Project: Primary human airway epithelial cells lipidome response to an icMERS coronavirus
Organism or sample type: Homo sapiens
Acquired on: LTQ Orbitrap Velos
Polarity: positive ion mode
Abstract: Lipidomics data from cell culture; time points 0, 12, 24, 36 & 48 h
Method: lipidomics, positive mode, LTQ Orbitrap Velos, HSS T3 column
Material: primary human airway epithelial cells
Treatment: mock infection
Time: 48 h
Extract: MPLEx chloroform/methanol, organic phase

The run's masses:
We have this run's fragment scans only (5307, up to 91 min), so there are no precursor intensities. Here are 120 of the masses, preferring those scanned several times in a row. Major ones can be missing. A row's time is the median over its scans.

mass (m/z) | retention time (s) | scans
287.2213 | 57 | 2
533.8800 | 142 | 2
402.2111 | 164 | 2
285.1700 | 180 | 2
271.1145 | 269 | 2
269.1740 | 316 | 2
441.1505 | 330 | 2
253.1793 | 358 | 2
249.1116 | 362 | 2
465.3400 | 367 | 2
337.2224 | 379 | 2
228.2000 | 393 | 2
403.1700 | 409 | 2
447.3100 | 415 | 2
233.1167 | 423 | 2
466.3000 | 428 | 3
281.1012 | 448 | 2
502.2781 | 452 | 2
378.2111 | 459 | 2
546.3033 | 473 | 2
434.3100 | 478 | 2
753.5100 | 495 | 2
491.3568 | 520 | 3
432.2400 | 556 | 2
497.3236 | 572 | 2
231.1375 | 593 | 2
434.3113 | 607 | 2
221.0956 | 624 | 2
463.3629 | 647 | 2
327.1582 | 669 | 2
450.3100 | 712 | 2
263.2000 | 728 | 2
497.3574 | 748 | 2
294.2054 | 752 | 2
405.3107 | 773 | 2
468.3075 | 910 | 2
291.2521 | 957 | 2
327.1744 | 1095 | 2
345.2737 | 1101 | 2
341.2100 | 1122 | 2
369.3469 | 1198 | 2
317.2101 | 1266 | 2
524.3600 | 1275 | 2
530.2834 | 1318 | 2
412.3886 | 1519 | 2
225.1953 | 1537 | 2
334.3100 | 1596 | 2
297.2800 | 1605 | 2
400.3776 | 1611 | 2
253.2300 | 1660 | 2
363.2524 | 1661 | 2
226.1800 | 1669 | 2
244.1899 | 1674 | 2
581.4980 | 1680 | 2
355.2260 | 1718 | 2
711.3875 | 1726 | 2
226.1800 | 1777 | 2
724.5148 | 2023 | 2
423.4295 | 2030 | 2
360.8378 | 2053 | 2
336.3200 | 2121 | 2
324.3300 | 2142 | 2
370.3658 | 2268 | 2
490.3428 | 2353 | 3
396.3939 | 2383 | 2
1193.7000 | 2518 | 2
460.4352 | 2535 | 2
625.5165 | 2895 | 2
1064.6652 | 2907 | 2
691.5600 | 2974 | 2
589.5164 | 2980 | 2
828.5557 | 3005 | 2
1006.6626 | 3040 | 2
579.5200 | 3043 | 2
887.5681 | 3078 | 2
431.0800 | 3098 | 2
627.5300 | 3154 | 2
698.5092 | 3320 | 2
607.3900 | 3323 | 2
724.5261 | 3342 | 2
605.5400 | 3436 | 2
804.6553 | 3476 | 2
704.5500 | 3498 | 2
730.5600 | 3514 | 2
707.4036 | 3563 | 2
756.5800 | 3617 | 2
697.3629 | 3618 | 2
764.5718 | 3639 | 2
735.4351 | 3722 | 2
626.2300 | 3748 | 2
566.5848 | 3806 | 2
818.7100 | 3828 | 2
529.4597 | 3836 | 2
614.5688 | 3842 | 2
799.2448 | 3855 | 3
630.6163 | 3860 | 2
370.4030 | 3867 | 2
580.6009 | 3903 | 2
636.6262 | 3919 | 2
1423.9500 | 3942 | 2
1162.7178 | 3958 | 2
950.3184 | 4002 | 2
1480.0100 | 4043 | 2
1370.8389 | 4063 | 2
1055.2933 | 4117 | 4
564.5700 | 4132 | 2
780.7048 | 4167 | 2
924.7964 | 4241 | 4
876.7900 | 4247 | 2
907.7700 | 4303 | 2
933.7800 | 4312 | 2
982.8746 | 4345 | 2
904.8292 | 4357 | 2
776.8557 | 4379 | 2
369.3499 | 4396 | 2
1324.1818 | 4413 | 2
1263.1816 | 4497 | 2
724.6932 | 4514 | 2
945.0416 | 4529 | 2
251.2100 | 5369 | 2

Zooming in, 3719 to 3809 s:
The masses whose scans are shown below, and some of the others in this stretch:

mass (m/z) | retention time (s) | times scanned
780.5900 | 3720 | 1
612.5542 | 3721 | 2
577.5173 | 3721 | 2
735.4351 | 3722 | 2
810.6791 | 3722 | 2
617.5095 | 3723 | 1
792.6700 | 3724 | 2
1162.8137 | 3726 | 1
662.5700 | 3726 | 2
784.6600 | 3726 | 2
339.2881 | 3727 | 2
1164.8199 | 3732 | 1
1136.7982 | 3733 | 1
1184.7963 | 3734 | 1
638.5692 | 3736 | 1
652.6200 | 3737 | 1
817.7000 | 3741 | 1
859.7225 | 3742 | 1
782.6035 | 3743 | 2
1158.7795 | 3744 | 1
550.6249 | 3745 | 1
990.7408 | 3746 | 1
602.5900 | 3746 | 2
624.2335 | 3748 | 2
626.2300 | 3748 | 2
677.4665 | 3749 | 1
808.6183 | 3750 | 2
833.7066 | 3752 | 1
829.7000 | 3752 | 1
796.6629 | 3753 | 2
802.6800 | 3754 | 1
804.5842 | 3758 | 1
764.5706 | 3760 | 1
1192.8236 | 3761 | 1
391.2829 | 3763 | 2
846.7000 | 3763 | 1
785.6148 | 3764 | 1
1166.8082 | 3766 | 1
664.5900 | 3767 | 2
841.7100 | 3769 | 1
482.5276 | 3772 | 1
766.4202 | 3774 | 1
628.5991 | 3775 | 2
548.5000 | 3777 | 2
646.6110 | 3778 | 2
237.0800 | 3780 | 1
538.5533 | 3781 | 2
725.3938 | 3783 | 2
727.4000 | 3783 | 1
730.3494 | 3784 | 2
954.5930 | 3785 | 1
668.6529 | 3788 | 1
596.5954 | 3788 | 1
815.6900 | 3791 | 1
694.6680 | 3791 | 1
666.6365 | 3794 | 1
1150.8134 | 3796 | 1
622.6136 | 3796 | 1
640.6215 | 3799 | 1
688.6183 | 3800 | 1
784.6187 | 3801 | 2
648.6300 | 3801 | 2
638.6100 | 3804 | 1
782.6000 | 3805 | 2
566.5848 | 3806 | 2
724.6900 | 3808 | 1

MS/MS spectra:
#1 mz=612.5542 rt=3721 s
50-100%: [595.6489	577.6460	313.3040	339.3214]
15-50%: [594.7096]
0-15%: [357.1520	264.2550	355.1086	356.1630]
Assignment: Ion formula C37H74NO5+; adduct and structure open. This scan alone may not settle the call. Some main peaks are unassigned, so the spectrum may be mixed.

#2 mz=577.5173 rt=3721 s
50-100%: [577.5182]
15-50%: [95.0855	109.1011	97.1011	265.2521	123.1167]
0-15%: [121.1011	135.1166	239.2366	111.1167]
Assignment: Peaks explained: 109.1011 C8H13+, 95.0855 C7H11+. Ion formula C37H69O4+; adduct and structure open.

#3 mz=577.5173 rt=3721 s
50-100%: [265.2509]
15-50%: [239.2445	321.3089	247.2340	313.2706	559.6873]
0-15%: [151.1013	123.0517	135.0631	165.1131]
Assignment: Tentative composition C37H69O4+.

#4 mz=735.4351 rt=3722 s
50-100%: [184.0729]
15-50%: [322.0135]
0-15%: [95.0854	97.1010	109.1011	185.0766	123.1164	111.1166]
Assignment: By mass alone: 123.1164 C9H15+, 109.1011 C8H13+, 97.1010 C7H13+, 95.0854 C7H11+. Formula: undetermined. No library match.

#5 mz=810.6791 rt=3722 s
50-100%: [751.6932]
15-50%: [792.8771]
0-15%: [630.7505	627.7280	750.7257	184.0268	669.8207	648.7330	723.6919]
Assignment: Tentative composition C48H92NO8+. Another ion of the same compound would help confirm this. Some main peaks are unassigned, so the spectrum may be mixed.

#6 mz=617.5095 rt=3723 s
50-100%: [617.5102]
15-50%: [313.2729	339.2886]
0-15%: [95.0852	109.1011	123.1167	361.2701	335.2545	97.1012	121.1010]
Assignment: Tentative composition C37H70NaO5+.

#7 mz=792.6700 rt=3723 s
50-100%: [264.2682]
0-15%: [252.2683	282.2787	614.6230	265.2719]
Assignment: Probably HexCer 42:2;O2, C48H91NO8, as [M+H-H2O]+.

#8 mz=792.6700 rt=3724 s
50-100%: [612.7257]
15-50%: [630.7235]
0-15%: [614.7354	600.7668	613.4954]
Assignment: Ion formula C48H90NO7+; adduct and structure open. This scan alone may not settle the call. Some main peaks are unassigned, so the spectrum may be mixed.

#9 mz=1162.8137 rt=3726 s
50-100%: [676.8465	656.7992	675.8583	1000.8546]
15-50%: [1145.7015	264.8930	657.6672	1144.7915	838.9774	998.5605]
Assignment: Tentative composition C62H116NO18+.

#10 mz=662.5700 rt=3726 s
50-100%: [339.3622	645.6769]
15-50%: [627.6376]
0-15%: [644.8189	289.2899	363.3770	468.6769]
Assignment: Assigned product ions: 339.3622 C23H47O+, 289.2899 C21H37+. Tentative composition C41H76NO5+.

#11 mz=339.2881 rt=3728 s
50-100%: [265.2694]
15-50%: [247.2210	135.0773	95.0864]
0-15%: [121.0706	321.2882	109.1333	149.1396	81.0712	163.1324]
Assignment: Ion formula C21H39O3+; adduct and structure open. This scan alone may not settle the call. Some main peaks are unassigned, so the spectrum may be mixed.

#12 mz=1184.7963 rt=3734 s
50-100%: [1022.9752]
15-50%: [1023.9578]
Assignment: Tentative composition C62H115NNaO18+. This scan alone may not settle the call.

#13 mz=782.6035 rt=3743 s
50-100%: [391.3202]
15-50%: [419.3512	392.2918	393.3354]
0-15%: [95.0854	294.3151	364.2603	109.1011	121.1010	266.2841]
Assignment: Ion formula C45H85NO7P+; adduct and structure open. Class: Glycerophospholipids.

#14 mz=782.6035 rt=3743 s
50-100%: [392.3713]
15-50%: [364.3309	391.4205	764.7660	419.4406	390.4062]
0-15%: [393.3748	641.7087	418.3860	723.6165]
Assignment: Tentative composition C45H85NO7P+. Some main peaks are unassigned, so the spectrum may be mixed.

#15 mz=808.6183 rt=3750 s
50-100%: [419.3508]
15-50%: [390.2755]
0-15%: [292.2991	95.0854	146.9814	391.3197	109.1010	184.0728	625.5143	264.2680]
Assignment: Tentative composition C47H87NO7P+. Class: Glycerophospholipids.

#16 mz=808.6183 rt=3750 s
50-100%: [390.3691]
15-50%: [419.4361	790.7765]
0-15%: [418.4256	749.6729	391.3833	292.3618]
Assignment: Tentative composition C47H87NO7P+. This scan alone may not settle the call.

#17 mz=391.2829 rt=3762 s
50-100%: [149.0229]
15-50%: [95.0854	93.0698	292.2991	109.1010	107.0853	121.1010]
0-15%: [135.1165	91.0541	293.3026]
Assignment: Fragments: 149.0229 C8H5O3+, 95.0854 C7H11+, 93.0698 C7H9+. Ion C24H39O4+, likely [M+H]+ of C24H38O4; structure open.

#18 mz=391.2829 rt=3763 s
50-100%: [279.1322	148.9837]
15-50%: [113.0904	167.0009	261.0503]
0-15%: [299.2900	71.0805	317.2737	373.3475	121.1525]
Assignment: Ion formula C24H39O4+; adduct and structure open. This scan alone may not settle the call. Some main peaks are unassigned, so the spectrum may be mixed.

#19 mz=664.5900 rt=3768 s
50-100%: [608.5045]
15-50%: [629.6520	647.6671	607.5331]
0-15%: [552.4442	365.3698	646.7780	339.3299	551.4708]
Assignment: Likely inorganic or metal-containing ion.

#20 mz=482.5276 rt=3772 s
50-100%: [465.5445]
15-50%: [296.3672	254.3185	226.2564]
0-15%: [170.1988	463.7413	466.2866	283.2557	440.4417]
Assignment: Ion formula C32H68NO+; adduct and structure open. This scan alone may not settle the call. Some main peaks are unassigned, so the spectrum may be mixed.

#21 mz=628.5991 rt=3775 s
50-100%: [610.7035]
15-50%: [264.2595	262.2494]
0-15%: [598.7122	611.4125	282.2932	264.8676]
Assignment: Ion formula C42H78NO2+; adduct and structure open. This scan alone may not settle the call. Some main peaks are unassigned, so the spectrum may be mixed.

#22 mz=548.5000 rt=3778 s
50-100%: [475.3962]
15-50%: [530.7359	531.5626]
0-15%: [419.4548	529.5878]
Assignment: Tentative composition C35H66NO3+. This scan alone may not settle the call. Some main peaks are unassigned, so the spectrum may be mixed.

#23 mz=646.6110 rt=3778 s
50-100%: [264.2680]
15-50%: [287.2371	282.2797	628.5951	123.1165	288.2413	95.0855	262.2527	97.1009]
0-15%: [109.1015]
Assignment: Assigned ions: 287.2371 C20H31O+, 282.2797 C18H36NO+, 264.2680 C18H34N+. ceramide; Cer 18:1;O2/24:2; C42H79NO3; [M+H]+.

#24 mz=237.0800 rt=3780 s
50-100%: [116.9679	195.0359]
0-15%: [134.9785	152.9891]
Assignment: Likely inorganic or metal-containing ion.

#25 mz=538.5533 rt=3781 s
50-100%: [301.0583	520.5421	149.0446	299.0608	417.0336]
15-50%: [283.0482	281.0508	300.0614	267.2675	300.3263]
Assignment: Losses from the precursor: H2O to 520.5421. Formula: undetermined. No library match.

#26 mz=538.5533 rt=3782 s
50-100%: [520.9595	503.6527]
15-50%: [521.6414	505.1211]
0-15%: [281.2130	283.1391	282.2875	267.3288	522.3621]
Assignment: Tentative composition C35H72NO2+. This scan alone may not settle the call. Some main peaks are unassigned, so the spectrum may be mixed.

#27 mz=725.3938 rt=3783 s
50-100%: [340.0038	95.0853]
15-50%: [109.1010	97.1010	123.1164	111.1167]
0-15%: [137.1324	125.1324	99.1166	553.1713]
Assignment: By mass alone: 123.1164 C9H15+, 111.1167 C8H15+, 109.1010 C8H13+, 97.1010 C7H13+, 95.0853 C7H11+. Formula: undetermined. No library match.

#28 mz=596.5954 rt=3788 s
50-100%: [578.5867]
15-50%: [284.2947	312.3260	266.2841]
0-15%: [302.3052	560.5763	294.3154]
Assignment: Lipid Cer 38:0;O2 (C38H77NO3, [M+H]+), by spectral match.

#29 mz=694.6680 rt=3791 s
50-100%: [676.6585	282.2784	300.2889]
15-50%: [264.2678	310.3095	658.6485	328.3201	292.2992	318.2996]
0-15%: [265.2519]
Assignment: Peaks explained: 676.6585 C44H86NO3+, 658.6485 C44H84NO2+, 310.3095 C20H40NO+, 300.2889 C18H38NO2+, 282.2784 C18H36NO+, 264.2678 C18H34N+. Ion C44H88NO4+, likely [M+H]+ of C44H87NO4; structure open.

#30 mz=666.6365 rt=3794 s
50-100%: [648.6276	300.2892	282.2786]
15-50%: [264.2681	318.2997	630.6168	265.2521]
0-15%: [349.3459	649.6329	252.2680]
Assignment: Ion C42H84NO4+, likely [M+H]+ of C42H83NO4; structure open.

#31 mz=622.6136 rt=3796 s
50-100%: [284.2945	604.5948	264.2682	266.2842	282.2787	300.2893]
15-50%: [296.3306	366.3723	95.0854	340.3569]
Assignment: Fragments are those of a ceramide. Mass fits Cer 18:1;O2/22:0, C40H79NO3, as [M+H]+.

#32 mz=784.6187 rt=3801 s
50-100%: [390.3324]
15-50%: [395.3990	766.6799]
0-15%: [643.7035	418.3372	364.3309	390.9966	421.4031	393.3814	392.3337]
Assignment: Tentative composition C45H87NO7P+.

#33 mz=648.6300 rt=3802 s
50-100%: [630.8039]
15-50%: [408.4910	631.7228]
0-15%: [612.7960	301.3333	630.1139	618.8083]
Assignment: Likely inorganic or metal-containing ion.

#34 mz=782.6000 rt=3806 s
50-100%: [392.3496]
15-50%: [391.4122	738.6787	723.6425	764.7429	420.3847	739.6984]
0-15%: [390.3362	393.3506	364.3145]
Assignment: Ion formula C45H85NO7P+; adduct and structure open. This scan alone may not settle the call.

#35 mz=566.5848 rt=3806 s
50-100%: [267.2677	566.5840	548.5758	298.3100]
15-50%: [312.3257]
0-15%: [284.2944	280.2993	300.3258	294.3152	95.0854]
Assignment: Ion C37H76NO2+, likely [M+H]+ of C37H75NO2; structure open.

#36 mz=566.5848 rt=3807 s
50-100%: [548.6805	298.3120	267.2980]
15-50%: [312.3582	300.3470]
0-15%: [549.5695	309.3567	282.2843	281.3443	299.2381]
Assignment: Ion formula C37H76NO2+; adduct and structure open. This scan alone may not settle the call. Some main peaks are unassigned, so the spectrum may be mixed.

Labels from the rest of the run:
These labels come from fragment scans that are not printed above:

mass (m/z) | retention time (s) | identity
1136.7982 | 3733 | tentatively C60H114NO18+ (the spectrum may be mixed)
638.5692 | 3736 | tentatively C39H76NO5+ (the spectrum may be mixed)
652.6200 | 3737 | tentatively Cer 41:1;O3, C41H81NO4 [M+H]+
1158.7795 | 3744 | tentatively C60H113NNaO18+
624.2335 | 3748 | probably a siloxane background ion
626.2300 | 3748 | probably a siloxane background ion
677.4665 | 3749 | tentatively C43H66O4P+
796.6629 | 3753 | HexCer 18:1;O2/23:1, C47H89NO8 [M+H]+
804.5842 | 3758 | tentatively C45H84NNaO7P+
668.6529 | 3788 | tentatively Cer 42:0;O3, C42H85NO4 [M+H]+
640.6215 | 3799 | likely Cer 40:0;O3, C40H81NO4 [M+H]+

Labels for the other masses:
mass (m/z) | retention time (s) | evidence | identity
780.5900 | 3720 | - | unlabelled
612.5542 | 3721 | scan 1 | probably C37H74NO5+ (the spectrum may be mixed)
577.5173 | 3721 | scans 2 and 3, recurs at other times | C37H69O4+ (perhaps background, or a peak's tail)
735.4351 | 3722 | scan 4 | unlabelled
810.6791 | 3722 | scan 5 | tentatively C48H92NO8+ (the spectrum may be mixed)
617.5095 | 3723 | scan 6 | tentatively C37H70NaO5+
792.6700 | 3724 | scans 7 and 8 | likely HexCer 42:2;O2, C48H91NO8 [M+H-H2O]+
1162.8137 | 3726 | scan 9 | tentatively C62H116NO18+
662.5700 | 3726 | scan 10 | tentatively C41H76NO5+
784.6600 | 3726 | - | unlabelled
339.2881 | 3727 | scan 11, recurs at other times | probably C21H39O3+ (the spectrum may be mixed) (perhaps background, or a peak's tail)
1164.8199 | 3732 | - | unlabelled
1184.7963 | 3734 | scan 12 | tentatively C62H115NNaO18+
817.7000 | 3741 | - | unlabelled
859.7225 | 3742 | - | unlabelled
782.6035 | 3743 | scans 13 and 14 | C45H85NO7P+
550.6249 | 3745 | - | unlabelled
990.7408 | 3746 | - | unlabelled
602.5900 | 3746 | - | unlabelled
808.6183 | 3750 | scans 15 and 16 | tentatively C47H87NO7P+
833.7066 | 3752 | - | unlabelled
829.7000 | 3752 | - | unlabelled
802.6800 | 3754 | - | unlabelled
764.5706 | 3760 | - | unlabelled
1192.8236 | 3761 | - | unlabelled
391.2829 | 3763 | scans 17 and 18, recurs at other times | probably C24H38O4 [M+H]+ (perhaps background, or a peak's tail)
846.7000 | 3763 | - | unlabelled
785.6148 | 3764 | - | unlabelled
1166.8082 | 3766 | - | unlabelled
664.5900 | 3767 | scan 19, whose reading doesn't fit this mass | unlabelled
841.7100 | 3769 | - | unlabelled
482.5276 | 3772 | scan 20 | probably C32H68NO+ (the spectrum may be mixed)
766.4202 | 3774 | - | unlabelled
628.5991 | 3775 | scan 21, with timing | probably [M+H-H2O]+ of the molecule that gives 646.6110 (Cer 18:1;O2/24:2)
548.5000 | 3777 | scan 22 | tentatively C35H66NO3+ (the spectrum may be mixed)
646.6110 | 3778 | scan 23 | Cer 18:1;O2/24:2, C42H79NO3 [M+H]+
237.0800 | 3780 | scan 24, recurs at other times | probably an inorganic or metal-containing ion (perhaps background, or a peak's tail)
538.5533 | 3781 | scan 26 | tentatively C35H72NO2+ (the spectrum may be mixed)
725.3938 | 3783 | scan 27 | unlabelled
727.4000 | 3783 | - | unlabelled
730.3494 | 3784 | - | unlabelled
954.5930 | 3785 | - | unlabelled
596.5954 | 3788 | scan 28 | putatively Cer 38:0;O2, C38H77NO3 [M+H]+
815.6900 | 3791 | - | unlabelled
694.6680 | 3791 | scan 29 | probably C44H87NO4 [M+H]+
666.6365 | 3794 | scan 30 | probably C42H83NO4 [M+H]+
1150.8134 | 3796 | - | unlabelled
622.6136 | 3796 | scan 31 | Cer 18:1;O2/22:0, C40H79NO3 [M+H]+
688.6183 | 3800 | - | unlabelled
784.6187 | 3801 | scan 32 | tentatively C45H87NO7P+
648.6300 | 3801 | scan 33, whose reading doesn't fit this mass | unlabelled
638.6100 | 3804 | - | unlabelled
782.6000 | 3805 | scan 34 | probably C45H85NO7P+
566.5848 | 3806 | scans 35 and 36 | probably C37H75NO2 [M+H]+
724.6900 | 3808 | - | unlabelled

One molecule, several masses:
- At 3778 s, 2 masses probably come from one molecule, Cer 18:1;O2/24:2 (C42H79NO3): 646.6110 [M+H]+ and 628.5991 [M+H-H2O]+.